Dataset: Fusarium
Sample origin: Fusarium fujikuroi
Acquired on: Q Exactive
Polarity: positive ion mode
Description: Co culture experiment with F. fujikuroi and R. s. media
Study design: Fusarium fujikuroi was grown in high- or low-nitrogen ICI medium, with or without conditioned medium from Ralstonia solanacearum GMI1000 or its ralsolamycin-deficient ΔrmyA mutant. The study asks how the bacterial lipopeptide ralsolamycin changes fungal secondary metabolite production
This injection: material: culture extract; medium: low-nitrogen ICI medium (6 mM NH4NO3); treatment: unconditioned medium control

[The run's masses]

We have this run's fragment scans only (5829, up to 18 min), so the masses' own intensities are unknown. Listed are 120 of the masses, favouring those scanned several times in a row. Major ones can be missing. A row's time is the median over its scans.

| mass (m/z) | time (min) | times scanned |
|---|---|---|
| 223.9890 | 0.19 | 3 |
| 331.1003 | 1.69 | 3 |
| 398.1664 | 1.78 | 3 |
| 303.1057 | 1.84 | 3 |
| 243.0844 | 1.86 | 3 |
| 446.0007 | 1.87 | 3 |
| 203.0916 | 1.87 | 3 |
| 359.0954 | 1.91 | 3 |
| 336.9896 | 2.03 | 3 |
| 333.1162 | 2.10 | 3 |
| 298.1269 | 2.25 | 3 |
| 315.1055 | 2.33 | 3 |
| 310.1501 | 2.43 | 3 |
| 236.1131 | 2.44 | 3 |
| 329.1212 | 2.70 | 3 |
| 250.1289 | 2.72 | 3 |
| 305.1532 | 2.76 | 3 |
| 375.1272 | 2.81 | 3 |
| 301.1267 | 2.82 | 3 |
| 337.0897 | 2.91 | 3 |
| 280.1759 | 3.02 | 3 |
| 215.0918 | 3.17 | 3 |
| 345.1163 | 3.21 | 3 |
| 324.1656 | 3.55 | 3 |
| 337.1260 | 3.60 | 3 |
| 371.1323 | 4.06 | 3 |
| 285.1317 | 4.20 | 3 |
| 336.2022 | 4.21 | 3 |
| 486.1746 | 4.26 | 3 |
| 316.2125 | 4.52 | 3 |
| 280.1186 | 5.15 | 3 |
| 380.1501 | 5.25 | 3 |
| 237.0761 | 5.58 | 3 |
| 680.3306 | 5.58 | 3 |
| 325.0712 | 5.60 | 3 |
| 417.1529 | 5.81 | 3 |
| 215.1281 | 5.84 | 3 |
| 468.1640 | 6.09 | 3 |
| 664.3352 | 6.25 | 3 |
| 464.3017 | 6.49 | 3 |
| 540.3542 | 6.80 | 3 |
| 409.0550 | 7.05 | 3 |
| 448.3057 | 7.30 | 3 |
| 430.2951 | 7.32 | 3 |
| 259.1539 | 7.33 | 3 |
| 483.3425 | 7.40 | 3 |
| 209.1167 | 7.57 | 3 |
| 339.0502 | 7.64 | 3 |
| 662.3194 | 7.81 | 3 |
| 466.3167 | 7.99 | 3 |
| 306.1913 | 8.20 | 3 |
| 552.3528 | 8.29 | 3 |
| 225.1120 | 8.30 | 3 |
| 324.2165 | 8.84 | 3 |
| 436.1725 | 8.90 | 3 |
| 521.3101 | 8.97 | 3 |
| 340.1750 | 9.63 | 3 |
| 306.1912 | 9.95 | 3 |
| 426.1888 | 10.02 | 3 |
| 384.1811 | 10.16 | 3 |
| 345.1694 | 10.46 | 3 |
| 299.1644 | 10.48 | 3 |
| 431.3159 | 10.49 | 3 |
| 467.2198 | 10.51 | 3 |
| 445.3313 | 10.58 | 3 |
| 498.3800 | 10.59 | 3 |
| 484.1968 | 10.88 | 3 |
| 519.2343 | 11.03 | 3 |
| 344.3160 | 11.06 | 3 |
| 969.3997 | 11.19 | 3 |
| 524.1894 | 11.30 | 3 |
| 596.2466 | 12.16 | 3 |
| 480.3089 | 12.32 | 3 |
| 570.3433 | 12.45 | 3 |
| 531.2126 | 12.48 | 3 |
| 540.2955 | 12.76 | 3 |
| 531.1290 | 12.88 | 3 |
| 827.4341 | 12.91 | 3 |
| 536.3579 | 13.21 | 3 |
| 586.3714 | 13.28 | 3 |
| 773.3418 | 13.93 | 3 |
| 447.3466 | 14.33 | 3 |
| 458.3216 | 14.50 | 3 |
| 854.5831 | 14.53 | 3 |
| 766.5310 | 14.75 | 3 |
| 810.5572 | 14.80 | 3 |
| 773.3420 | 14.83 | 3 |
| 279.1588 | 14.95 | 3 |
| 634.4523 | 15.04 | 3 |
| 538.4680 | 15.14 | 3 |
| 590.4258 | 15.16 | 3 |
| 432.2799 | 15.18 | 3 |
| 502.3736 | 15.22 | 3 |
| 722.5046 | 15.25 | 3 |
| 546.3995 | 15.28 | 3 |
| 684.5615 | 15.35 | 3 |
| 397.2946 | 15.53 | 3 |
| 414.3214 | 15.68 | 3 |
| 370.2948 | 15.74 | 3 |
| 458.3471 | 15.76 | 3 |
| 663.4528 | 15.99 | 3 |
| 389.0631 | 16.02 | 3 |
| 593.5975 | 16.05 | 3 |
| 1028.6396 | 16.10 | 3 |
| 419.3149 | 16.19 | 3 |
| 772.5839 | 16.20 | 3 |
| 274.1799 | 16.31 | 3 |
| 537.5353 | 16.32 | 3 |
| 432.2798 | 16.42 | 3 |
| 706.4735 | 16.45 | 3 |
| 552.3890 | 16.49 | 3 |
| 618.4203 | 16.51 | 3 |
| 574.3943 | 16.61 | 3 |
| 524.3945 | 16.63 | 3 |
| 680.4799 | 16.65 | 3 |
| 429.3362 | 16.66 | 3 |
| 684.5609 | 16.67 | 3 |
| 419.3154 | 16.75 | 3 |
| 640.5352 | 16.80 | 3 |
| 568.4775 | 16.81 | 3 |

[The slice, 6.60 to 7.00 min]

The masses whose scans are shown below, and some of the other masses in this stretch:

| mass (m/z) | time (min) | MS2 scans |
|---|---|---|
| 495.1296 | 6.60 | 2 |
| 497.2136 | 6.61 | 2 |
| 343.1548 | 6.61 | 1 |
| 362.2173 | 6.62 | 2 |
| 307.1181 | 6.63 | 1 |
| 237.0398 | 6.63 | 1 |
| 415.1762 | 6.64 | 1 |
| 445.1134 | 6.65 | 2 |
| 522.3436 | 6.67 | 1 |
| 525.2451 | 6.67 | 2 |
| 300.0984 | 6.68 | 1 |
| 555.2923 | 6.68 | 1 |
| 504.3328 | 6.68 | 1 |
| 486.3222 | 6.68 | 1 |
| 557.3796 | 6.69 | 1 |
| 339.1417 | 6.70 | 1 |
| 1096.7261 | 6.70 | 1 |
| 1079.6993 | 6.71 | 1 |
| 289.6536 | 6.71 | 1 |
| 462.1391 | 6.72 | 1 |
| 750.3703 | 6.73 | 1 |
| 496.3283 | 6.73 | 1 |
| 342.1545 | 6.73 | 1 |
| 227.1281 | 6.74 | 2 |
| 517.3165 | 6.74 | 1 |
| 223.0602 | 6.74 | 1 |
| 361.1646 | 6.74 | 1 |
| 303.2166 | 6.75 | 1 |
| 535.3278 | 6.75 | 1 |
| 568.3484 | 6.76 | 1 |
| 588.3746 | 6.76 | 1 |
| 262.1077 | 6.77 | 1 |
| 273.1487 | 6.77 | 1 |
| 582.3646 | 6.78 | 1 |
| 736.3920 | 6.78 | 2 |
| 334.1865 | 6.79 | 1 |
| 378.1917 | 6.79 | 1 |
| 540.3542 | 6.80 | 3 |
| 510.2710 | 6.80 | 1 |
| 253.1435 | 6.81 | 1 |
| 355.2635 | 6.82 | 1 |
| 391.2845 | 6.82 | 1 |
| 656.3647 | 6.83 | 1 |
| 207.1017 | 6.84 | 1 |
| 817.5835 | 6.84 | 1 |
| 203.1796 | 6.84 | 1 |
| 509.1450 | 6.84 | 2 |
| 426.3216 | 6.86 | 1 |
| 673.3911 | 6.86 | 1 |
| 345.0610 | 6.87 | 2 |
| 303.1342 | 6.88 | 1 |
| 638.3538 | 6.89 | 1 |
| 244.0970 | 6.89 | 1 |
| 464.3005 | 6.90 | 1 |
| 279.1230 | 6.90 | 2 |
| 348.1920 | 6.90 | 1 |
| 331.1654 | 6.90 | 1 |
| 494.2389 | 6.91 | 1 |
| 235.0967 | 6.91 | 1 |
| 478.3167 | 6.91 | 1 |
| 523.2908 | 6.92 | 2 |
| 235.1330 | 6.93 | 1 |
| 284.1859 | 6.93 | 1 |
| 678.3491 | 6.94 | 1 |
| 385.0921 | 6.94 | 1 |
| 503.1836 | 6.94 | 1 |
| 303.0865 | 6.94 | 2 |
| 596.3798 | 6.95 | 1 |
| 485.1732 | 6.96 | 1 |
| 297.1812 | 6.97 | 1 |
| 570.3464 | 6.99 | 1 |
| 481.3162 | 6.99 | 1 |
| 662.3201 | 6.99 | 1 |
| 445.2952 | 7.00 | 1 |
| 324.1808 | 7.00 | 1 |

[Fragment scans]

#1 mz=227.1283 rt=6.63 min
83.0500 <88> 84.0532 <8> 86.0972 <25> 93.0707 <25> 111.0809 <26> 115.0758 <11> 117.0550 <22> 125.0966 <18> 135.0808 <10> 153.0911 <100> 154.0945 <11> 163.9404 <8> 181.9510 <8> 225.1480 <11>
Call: Low-mass fragments fit 135.0808 C9H11O+, 125.0966 C8H13O+, 117.0550 C5H9O3+, 115.0758 C6H11O2+, 111.0809 C7H11O+, 93.0707 C7H9+, 86.0972 C5H12N+, 83.0500 C5H7O+.

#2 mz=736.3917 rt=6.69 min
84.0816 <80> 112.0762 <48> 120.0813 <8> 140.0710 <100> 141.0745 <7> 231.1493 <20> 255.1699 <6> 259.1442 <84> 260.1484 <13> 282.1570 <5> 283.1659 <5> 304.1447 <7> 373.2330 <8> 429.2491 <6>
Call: Low-mass fragments fit 140.0710 C7H10NO2+, 120.0813 C8H10N+, 112.0762 C6H10NO+, 84.0816 C5H10N+.

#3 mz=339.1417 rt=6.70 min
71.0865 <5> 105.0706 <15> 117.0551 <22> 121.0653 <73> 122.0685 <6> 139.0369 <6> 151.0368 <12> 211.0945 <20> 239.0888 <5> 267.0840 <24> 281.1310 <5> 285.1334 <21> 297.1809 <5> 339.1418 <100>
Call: Candidate ion formulas, none certain: C15H24NaO7+ 0.21. Low-mass fragments fit 121.0653 C8H9O+, 117.0551 C5H9O3+, 105.0706 C8H9+, 71.0865 C5H11+.

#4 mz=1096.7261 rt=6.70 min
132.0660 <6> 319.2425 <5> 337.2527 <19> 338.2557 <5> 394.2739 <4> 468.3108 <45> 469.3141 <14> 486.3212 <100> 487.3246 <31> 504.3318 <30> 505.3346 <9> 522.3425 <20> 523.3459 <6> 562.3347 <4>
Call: C58H102N3O16+; most likely C29H49NO8 as [2M+NH4]+. No structure assigned. Class: Steroids and steroid derivatives. Another ion of the same compound would help confirm this.
Peaks:
  132.0660 C5H10NO3+
  319.2425 C24H31+
  337.2527 C24H33O+
  468.3108 C29H42NO4+

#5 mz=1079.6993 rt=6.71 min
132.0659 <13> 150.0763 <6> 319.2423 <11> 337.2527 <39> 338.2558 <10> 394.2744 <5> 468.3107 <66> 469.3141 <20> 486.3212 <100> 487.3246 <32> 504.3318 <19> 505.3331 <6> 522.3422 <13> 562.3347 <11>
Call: Elutes with scan 4, and the two masses fit one molecule, C29H49NO8, as [2M+NH4]+ there and [2M+H]+ here. That would make the ion C58H99N2O16+.
Possible structures for C29H49NO8 [2M+H]+ (probability):
  CC(CCC(=O)NCC(=O)OCC(O)CO)C1CCC2C3C(O)CC4CC(O)CCC4(C)C3CC(O)C12C (in silico) (10%)
  none of these (90%)
Peaks:
  132.0659 C5H10NO3+
  150.0763 C5H12NO4+
  319.2423 C24H31+
  337.2527 C24H33O+
  394.2744 C26H36NO2+
  468.3107 C29H42NO4+
  486.3212 C29H44NO5+
  504.3318 C29H46NO6+

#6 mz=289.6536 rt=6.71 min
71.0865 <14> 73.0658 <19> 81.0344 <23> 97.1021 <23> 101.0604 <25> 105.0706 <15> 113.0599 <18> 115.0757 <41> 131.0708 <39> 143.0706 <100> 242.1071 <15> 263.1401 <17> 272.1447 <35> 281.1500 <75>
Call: Low-mass fragments fit 81.0344 C5H5O+, 73.0658 C4H9O+, 71.0865 C5H11+.

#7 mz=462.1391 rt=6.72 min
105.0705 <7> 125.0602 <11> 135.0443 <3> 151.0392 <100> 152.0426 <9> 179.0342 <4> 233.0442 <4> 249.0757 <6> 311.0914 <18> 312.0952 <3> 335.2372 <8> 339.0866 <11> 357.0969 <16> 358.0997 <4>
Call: Candidate ion formulas, none certain: C14H28N3O12S+ 0.45. Low-mass fragments fit 125.0602 C7H9O2+, 105.0705 C8H9+.

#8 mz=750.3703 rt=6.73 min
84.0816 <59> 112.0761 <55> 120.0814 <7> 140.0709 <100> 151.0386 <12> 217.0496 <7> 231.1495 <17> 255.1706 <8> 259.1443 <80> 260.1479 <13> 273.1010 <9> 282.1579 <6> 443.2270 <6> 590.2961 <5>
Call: Low-mass fragments fit 120.0814 C8H10N+, 112.0761 C6H10NO+, 84.0816 C5H10N+.

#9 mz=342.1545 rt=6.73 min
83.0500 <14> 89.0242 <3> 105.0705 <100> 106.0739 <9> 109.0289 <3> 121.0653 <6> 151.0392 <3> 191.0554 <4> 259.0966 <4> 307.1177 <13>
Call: Tentative composition C16H24NO7+.
Peaks:
  83.0500 C5H7O+
  105.0705 C8H9+
  121.0653 C8H9O+
  191.0554 C7H11O6+
  307.1177 C16H19O6+ (loss of H2O + NH3)

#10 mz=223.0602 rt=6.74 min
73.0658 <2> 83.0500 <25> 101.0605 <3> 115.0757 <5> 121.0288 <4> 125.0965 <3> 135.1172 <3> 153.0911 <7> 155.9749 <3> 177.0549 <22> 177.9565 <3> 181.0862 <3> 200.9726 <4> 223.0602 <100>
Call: The ion is C11H11O5+.
Peaks:
  83.0500 C5H7O+
  121.0288 C7H5O2+
  177.0549 C10H9O3+ (loss of CH2O2)
  223.0602 C11H11O5+ precursor

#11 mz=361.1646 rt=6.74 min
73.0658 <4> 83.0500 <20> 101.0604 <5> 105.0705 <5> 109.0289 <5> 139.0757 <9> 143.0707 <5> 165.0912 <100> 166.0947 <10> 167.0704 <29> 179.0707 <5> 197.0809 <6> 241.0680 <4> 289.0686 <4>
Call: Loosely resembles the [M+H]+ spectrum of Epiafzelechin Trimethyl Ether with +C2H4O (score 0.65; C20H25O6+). Low-mass fragments fit 143.0707 C7H11O3+, 109.0289 C6H5O2+, 105.0705 C8H9+, 83.0500 C5H7O+.

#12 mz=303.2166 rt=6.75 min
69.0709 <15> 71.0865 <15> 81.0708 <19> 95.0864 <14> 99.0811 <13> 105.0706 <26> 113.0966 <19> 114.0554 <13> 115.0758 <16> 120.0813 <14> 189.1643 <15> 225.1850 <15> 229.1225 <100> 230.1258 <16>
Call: Low-mass fragments fit 120.0813 C8H10N+, 115.0758 C6H11O2+, 113.0966 C7H13O+, 105.0706 C8H9+, 99.0811 C6H11O+, 95.0864 C7H11+, 81.0708 C6H9+, 71.0865 C5H11+.

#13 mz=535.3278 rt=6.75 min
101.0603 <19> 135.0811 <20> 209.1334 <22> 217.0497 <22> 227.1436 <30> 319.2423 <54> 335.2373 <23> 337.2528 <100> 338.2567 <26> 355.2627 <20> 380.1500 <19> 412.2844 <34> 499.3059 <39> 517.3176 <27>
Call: Candidate ion formulas, none certain: C31H43N4O4+ 0.28. Losses from the precursor: H2O to 517.3176. Low-mass fragments fit 135.0811 C9H11O+, 101.0603 C5H9O2+.

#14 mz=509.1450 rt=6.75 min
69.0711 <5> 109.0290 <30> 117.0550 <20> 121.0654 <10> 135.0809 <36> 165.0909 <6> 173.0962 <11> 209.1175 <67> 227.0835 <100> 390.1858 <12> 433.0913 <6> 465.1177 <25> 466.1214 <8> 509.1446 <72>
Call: Low-mass fragments fit 135.0809 C9H11O+, 121.0654 C8H9O+, 117.0550 C5H9O3+, 109.0290 C6H5O2+.

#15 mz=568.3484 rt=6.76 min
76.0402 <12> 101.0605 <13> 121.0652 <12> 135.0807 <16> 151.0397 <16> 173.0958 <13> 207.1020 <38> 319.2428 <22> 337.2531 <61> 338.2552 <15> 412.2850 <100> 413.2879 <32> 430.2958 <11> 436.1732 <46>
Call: Low-mass fragments fit 121.0652 C8H9O+, 101.0605 C5H9O2+, 76.0402 C2H6NO2+.

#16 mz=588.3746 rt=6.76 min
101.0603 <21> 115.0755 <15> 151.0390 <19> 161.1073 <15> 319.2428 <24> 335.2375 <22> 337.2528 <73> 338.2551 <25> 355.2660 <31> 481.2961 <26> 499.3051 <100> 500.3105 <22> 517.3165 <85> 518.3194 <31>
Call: The ion is C30H54NO10+. Class: Steroids and steroid derivatives.
Peaks:
  101.0603 C5H9O2+
  115.0755 C6H11O2+
  151.0390 C8H7O3+
  319.2428 C24H31+
  499.3051 C30H43O6+
  517.3165 C30H45O7+

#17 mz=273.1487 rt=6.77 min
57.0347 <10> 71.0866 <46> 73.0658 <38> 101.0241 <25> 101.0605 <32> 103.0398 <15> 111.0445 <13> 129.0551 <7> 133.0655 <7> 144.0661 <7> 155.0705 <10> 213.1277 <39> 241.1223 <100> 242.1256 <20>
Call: The ion is C17H21O3+.
Peaks:
  57.0347 C3H5O+
  71.0866 C5H11+
  73.0658 C4H9O+
  101.0241 C4H5O3+
  101.0605 C5H9O2+
  103.0398 C4H7O3+
  111.0445 C6H7O2+
  129.0551 C6H9O3+
  133.0655 C9H9O+
  155.0705 C8H11O3+
  213.1277 C15H17O+ (loss of C2H4O2)
  241.1223 C16H17O2+ (loss of CH4O)

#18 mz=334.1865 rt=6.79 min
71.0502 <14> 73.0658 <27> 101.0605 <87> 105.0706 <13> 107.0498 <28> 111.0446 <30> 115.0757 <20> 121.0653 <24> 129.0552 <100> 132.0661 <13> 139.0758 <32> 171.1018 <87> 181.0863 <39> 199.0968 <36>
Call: Tentative composition C15H28NO7+. This spectrum alone may not be enough to confirm it.
Peaks:
  71.0502 C4H7O+
  73.0658 C4H9O+
  101.0605 C5H9O2+
  105.0706 C8H9+
  107.0498 C7H7O+
  111.0446 C6H7O2+
  115.0757 C6H11O2+
  121.0653 C8H9O+
  129.0552 C6H9O3+
  132.0661 C5H10NO3+
  139.0758 C8H11O2+
  171.1018 C9H15O3+
  181.0863 C10H13O3+
  199.0968 C10H15O4+

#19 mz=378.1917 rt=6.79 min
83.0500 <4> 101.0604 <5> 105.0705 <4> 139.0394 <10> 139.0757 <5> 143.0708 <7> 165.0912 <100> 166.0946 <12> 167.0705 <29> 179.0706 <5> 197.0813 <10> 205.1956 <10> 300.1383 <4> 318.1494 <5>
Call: Tentative composition C20H28NO6+.
Peaks:
  101.0604 C5H9O2+
  105.0705 C8H9+
  139.0394 C7H7O3+
  139.0757 C8H11O2+
  143.0708 C7H11O3+
  165.0912 C10H13O2+
  167.0705 C9H11O3+
  179.0706 C10H11O3+
  197.0813 C10H13O4+
  205.1956 C15H25+

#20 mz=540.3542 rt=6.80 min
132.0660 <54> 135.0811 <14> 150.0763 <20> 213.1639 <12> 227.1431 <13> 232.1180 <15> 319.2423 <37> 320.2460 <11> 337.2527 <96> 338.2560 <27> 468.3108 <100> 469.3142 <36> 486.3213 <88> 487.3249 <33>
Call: C29H50NO8+; most likely C29H49NO8 as [M+H]+. No structure assigned. Class: Steroids and steroid derivatives.
Possible structures for C29H49NO8 [M+H]+ (probability):
  CC(CCC(=O)NCC(=O)OCC(O)CO)C1CCC2C3C(O)CC4CC(O)CCC4(C)C3CC(O)C12C (in silico) (21%)
  none of these (79%)
Peaks:
  132.0660 C5H10NO3+
  135.0811 C9H11O+
  150.0763 C5H12NO4+
  213.1639 C16H21+
  227.1431 C16H19O+
  232.1180 C10H18NO5+
  468.3108 C29H42NO4+
  486.3213 C29H44NO5+ (loss of 3 H2O)

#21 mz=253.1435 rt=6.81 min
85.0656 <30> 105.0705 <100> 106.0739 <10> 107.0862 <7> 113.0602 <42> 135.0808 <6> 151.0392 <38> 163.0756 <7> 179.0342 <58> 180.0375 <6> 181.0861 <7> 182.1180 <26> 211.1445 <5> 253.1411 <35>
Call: Tentative composition C14H21O4+.
Possible structures for C14H20O4 [M+H]+ (probability):
  CCC(C)C(=O)OC1C2CCC3C(C2)C(=O)OC31 (15%)
  CC(C)CC(=O)OC1C2CCC3C(C2)C(=O)OC31 (6%)
  CC(C)(C)C(=O)OC1(C)C2CC3C(=O)OC1C3C2 (6%)
  none of these (73%)
Peaks:
  85.0656 C5H9O+
  105.0705 C8H9+
  107.0862 C8H11+
  113.0602 C6H9O2+
  135.0808 C9H11O+
  151.0392 C8H7O3+
  163.0756 C10H11O2+ (loss of C4H10O2)
  181.0861 C10H13O3+ (loss of C4H8O)

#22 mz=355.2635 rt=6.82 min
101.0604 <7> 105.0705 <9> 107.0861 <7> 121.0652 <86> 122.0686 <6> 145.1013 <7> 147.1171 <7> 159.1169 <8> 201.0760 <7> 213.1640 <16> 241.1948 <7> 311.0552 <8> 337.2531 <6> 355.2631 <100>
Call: Tentative composition C24H35O2+.
Peaks:
  101.0604 C5H9O2+
  105.0705 C8H9+
  107.0861 C8H11+
  121.0652 C8H9O+
  145.1013 C11H13+
  147.1171 C11H15+
  159.1169 C12H15+
  213.1640 C16H21+
  241.1948 C18H25+
  337.2531 C24H33O+ (loss of H2O)
  355.2631 C24H35O2+ precursor

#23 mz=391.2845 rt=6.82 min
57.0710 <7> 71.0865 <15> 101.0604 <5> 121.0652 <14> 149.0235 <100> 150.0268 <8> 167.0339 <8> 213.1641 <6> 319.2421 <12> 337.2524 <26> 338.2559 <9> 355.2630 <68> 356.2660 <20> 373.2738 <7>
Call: The ion is C24H39O4+. Class: Steroids and steroid derivatives.
Peaks:
  57.0710 C4H9+
  71.0865 C5H11+
  101.0604 C5H9O2+
  121.0652 C8H9O+
  149.0235 C8H5O3+
  167.0339 C8H7O4+
  213.1641 C16H21+
  319.2421 C24H31+
  337.2524 C24H33O+ (loss of 3 H2O)
  355.2630 C24H35O2+ (loss of 2 H2O)
  373.2738 C24H37O3+ (loss of H2O)

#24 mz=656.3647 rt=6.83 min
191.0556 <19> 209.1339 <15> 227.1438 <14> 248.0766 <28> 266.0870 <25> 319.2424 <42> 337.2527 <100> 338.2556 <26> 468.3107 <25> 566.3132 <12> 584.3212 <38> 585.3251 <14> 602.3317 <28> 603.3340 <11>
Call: Tentative composition C33H54NO12+. Another ion of the same compound would help confirm this.
Peaks:
  191.0556 C7H11O6+
  209.1339 C16H17+
  227.1438 C16H19O+
  248.0766 C9H14NO7+
  266.0870 C9H16NO8+
  319.2424 C24H31+
  337.2527 C24H33O+
  468.3107 C26H44O7+•
  566.3132 C33H44NO7+

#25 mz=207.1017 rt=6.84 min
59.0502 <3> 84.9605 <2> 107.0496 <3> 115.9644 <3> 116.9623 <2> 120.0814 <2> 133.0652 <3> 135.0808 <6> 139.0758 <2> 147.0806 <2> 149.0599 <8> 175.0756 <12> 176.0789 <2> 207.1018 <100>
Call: Candidate ion formulas, none certain: C12H15O3+ 0.66. If C12H15O3+: peaks explained: 175.0756 C11H11O2+, 149.0599 C9H9O2+, 147.0806 C10H11O+, 139.0758 C8H11O2+, 135.0808 C9H11O+, 133.0652 C9H9O+, 107.0496 C7H7O+, 59.0502 C3H7O+. Losses from the precursor: CH4O to 175.0756, C2H4O2 to 147.0806.

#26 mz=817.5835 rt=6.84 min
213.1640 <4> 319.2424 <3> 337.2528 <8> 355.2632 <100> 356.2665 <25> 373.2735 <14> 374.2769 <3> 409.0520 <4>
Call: The ion is C48H81O10+. Class: Steroids and steroid derivatives.
Peaks:
  337.2528 C24H33O+
  355.2632 C24H35O2+
  373.2735 C24H37O3+

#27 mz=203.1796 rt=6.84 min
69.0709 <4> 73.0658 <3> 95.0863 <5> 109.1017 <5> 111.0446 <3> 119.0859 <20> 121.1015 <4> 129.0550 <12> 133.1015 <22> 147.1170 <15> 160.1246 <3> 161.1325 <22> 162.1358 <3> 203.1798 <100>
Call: The ion is C15H23+.
Peaks:
  69.0709 C5H9+
  95.0863 C7H11+
  109.1017 C8H13+ (loss of C7H10)
  119.0859 C9H11+ (loss of C6H12)
  121.1015 C9H13+ (loss of C6H10)
  133.1015 C10H13+ (loss of C5H10)
  147.1170 C11H15+ (loss of C4H8)
  160.1246 C12H16+•
  161.1325 C12H17+ (loss of C3H6)
  203.1798 C15H23+ precursor

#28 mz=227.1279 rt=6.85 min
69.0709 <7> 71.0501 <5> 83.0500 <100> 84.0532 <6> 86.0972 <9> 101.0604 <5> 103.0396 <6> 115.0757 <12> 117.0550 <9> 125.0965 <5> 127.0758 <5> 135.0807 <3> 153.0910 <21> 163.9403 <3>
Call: Tentative composition C12H19O4+.
Peaks:
  69.0709 C5H9+
  71.0501 C4H7O+
  83.0500 C5H7O+
  101.0604 C5H9O2+
  103.0396 C4H7O3+
  115.0757 C6H11O2+
  117.0550 C5H9O3+
  125.0965 C8H13O+
  127.0758 C7H11O2+
  153.0910 C9H13O2+ (loss of C3H6O2)

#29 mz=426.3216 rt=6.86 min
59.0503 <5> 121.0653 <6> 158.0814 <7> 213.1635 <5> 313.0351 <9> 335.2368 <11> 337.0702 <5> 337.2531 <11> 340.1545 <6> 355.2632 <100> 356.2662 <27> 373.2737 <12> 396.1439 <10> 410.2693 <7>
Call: Likely cholic acid, CC(CCC(=O)O)C1CCC2C3C(O)CC4CC(O)CCC4(C)C3CC(O)C12C or a close isomer (C24H40O5, [M+NH4]+). Class: Steroids and steroid derivatives.
Possible structures for C24H40O5 [M+NH4]+ (probability):
  cholic acid, CC(CCC(=O)O)C1CCC2C3C(O)CC4CC(O)CCC4(C)C3CC(O)C12C (21%)
  1beta,3alpha,7alpha-Trihydroxy-5beta-cholan-24-oic Acid, CC(CCC(=O)O)C1CCC2C3C(O)CC4CC(O)CC(O)C4(C)C3CCC12C (7%)
  CC(CCC(=O)O)C1CC(O)C2C3CCC4CC(O)CCC4(C)C3C(O)CC12C (7%)
  avicholic acid, CC(CCC(=O)O)C1C(O)CC2C3C(O)CC4CC(O)CCC4(C)C3CCC21C (6%)
  CC(CCC(=O)O)C1(O)CCC2C3C(O)CC4CC(O)CCC4(C)C3CCC21C (4%)
  none of these (55%)
Peaks:
  59.0503 C3H7O+
  121.0653 C8H9O+
  158.0814 C7H12NO3+
  213.1635 C16H21+
  337.2531 C24H33O+
  355.2632 C24H35O2+
  373.2737 C24H37O3+ (loss of 2 H2O + NH3)

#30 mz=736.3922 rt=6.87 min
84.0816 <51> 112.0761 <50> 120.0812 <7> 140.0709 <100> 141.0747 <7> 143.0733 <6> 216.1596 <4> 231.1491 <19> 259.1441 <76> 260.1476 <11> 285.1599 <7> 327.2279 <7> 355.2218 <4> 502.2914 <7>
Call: Low-mass fragments fit 140.0709 C7H10NO2+, 120.0812 C8H10N+, 112.0761 C6H10NO+, 84.0816 C5H10N+.

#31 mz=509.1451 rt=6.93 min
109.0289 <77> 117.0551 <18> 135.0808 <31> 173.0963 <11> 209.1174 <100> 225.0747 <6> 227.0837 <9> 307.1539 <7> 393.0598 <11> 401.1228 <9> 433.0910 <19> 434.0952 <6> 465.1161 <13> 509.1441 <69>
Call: Candidate ion formulas, none certain: C26H20F3N4O4+ 0.22. Low-mass fragments fit 135.0808 C9H11O+, 117.0551 C5H9O3+, 109.0289 C6H5O2+.

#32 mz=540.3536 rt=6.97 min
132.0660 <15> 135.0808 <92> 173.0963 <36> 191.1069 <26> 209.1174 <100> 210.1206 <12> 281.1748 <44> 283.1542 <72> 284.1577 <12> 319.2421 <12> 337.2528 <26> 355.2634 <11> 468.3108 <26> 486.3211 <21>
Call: C29H50NO8+; most likely C29H49NO8 as [M+H]+. No structure assigned. A better scan would help confirm this.
Possible structures for C29H49NO8 [M+H]+ (probability):
  CC(CCC(=O)NCC(=O)OCC(O)CO)C1CCC2C3C(O)CC4CC(O)CCC4(C)C3CC(O)C12C (in silico) (15%)
  none of these (85%)
Peaks:
  132.0660 C5H10NO3+
  135.0808 C9H11O+
  173.0963 C12H13O+
  191.1069 C12H15O2+
  209.1174 C12H17O3+
  281.1748 C16H25O4+
  283.1542 C15H23O5+
  468.3108 C29H42NO4+
  486.3211 C29H44NO5+ (loss of 3 H2O)

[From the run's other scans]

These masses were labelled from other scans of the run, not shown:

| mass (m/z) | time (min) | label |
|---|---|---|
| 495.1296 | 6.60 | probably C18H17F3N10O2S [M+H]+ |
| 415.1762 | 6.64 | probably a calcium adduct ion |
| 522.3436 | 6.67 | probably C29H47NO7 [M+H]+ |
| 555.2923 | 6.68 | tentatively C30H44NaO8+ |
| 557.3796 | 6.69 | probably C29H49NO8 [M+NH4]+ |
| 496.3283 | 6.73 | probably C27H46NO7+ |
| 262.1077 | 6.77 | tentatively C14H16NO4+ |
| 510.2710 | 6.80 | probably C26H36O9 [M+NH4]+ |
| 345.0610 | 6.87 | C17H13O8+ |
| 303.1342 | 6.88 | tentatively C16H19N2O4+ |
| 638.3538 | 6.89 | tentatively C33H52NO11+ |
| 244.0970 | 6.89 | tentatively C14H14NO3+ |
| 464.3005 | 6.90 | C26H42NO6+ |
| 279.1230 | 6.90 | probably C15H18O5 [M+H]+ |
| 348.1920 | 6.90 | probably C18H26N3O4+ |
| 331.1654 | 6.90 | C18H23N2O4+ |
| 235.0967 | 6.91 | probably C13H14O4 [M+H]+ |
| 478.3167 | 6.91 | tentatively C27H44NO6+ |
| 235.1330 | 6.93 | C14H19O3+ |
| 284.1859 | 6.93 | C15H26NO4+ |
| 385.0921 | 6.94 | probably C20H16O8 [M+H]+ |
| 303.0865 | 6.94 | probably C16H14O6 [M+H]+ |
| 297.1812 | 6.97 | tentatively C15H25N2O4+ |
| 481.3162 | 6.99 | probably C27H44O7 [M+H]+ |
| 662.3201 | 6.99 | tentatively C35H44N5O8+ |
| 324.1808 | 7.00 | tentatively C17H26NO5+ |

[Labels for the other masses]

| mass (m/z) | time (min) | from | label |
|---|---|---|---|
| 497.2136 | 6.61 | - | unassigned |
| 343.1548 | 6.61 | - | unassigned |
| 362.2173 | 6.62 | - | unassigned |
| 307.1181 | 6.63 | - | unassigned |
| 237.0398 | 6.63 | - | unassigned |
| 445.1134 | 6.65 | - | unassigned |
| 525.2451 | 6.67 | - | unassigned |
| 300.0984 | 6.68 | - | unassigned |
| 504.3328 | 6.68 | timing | probably [M+H-H2O]+ of the molecule that gives 522.3436 (C29H47NO7) |
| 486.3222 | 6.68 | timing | probably [M+H-2H2O]+ of the molecule that gives 522.3436 (C29H47NO7) |
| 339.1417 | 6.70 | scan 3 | unassigned |
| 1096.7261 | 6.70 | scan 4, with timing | probably [2M+NH4]+ of the molecule that gives 557.3796 (C29H49NO8) |
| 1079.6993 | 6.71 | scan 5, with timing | probably [2M+H]+ of the molecule that gives 557.3796 (C29H49NO8) |
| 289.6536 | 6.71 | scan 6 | unassigned |
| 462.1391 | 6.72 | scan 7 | unassigned |
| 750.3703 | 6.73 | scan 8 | unassigned |
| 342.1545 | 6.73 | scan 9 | tentatively C16H24NO7+ |
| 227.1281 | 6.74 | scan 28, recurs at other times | tentatively C12H19O4+ (perhaps background, or a peak's tail) |
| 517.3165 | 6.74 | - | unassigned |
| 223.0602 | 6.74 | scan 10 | C11H11O5+ |
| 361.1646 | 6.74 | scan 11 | unassigned |
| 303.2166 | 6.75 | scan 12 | unassigned |
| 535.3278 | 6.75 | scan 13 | unassigned |
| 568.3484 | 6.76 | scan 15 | unassigned |
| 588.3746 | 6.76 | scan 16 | C30H54NO10+ |
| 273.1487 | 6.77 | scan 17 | C17H21O3+ |
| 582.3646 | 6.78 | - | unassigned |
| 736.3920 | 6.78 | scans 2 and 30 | unassigned |
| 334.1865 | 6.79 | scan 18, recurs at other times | tentatively C15H28NO7+ (perhaps background, or a peak's tail) |
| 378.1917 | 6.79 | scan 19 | tentatively C20H28NO6+ |
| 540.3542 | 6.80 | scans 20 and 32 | probably C29H49NO8 [M+H]+ |
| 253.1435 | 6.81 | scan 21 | tentatively C14H21O4+ |
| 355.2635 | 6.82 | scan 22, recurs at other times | tentatively C24H35O2+ (perhaps background, or a peak's tail) |
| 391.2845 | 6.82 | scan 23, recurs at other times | C24H39O4+ (perhaps background, or a peak's tail) |
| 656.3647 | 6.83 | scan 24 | tentatively C33H54NO12+ |
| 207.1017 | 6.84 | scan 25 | unassigned |
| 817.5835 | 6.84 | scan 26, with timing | probably [2M+H]+ of the molecule that gives 426.3216 (likely cholic acid or an isomer) |
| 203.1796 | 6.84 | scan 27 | C15H23+ |
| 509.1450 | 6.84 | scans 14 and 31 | unassigned |
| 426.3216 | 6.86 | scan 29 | likely cholic acid or an isomer, C24H40O5 [M+NH4]+ |
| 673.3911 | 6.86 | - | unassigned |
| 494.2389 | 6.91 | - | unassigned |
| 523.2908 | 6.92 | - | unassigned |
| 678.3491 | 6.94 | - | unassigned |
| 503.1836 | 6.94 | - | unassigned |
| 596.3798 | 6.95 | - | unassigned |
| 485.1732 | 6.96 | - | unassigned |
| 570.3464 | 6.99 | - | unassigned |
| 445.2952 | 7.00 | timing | probably [M+H-2H2O]+ of the molecule that gives 481.3162 (C27H44O7) |

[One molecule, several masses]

- At 6.67 min, 3 masses probably come from one molecule, C29H47NO7: 522.3436 [M+H]+, 504.3328 [M+H-H2O]+ and 486.3222 [M+H-2H2O]+.
- At 6.69 min, 3 masses probably come from one molecule, C29H49NO8: 557.3796 [M+NH4]+, 1079.6993 [2M+H]+ and 1096.7261 [2M+NH4]+.
- At 6.86 min, 2 masses probably come from one molecule, likely cholic acid or an isomer (C24H40O5): 426.3216 [M+NH4]+ and 817.5835 [2M+H]+.
- At 6.99 min, 2 masses probably come from one molecule, C27H44O7: 481.3162 [M+H]+ and 445.2952 [M+H-2H2O]+.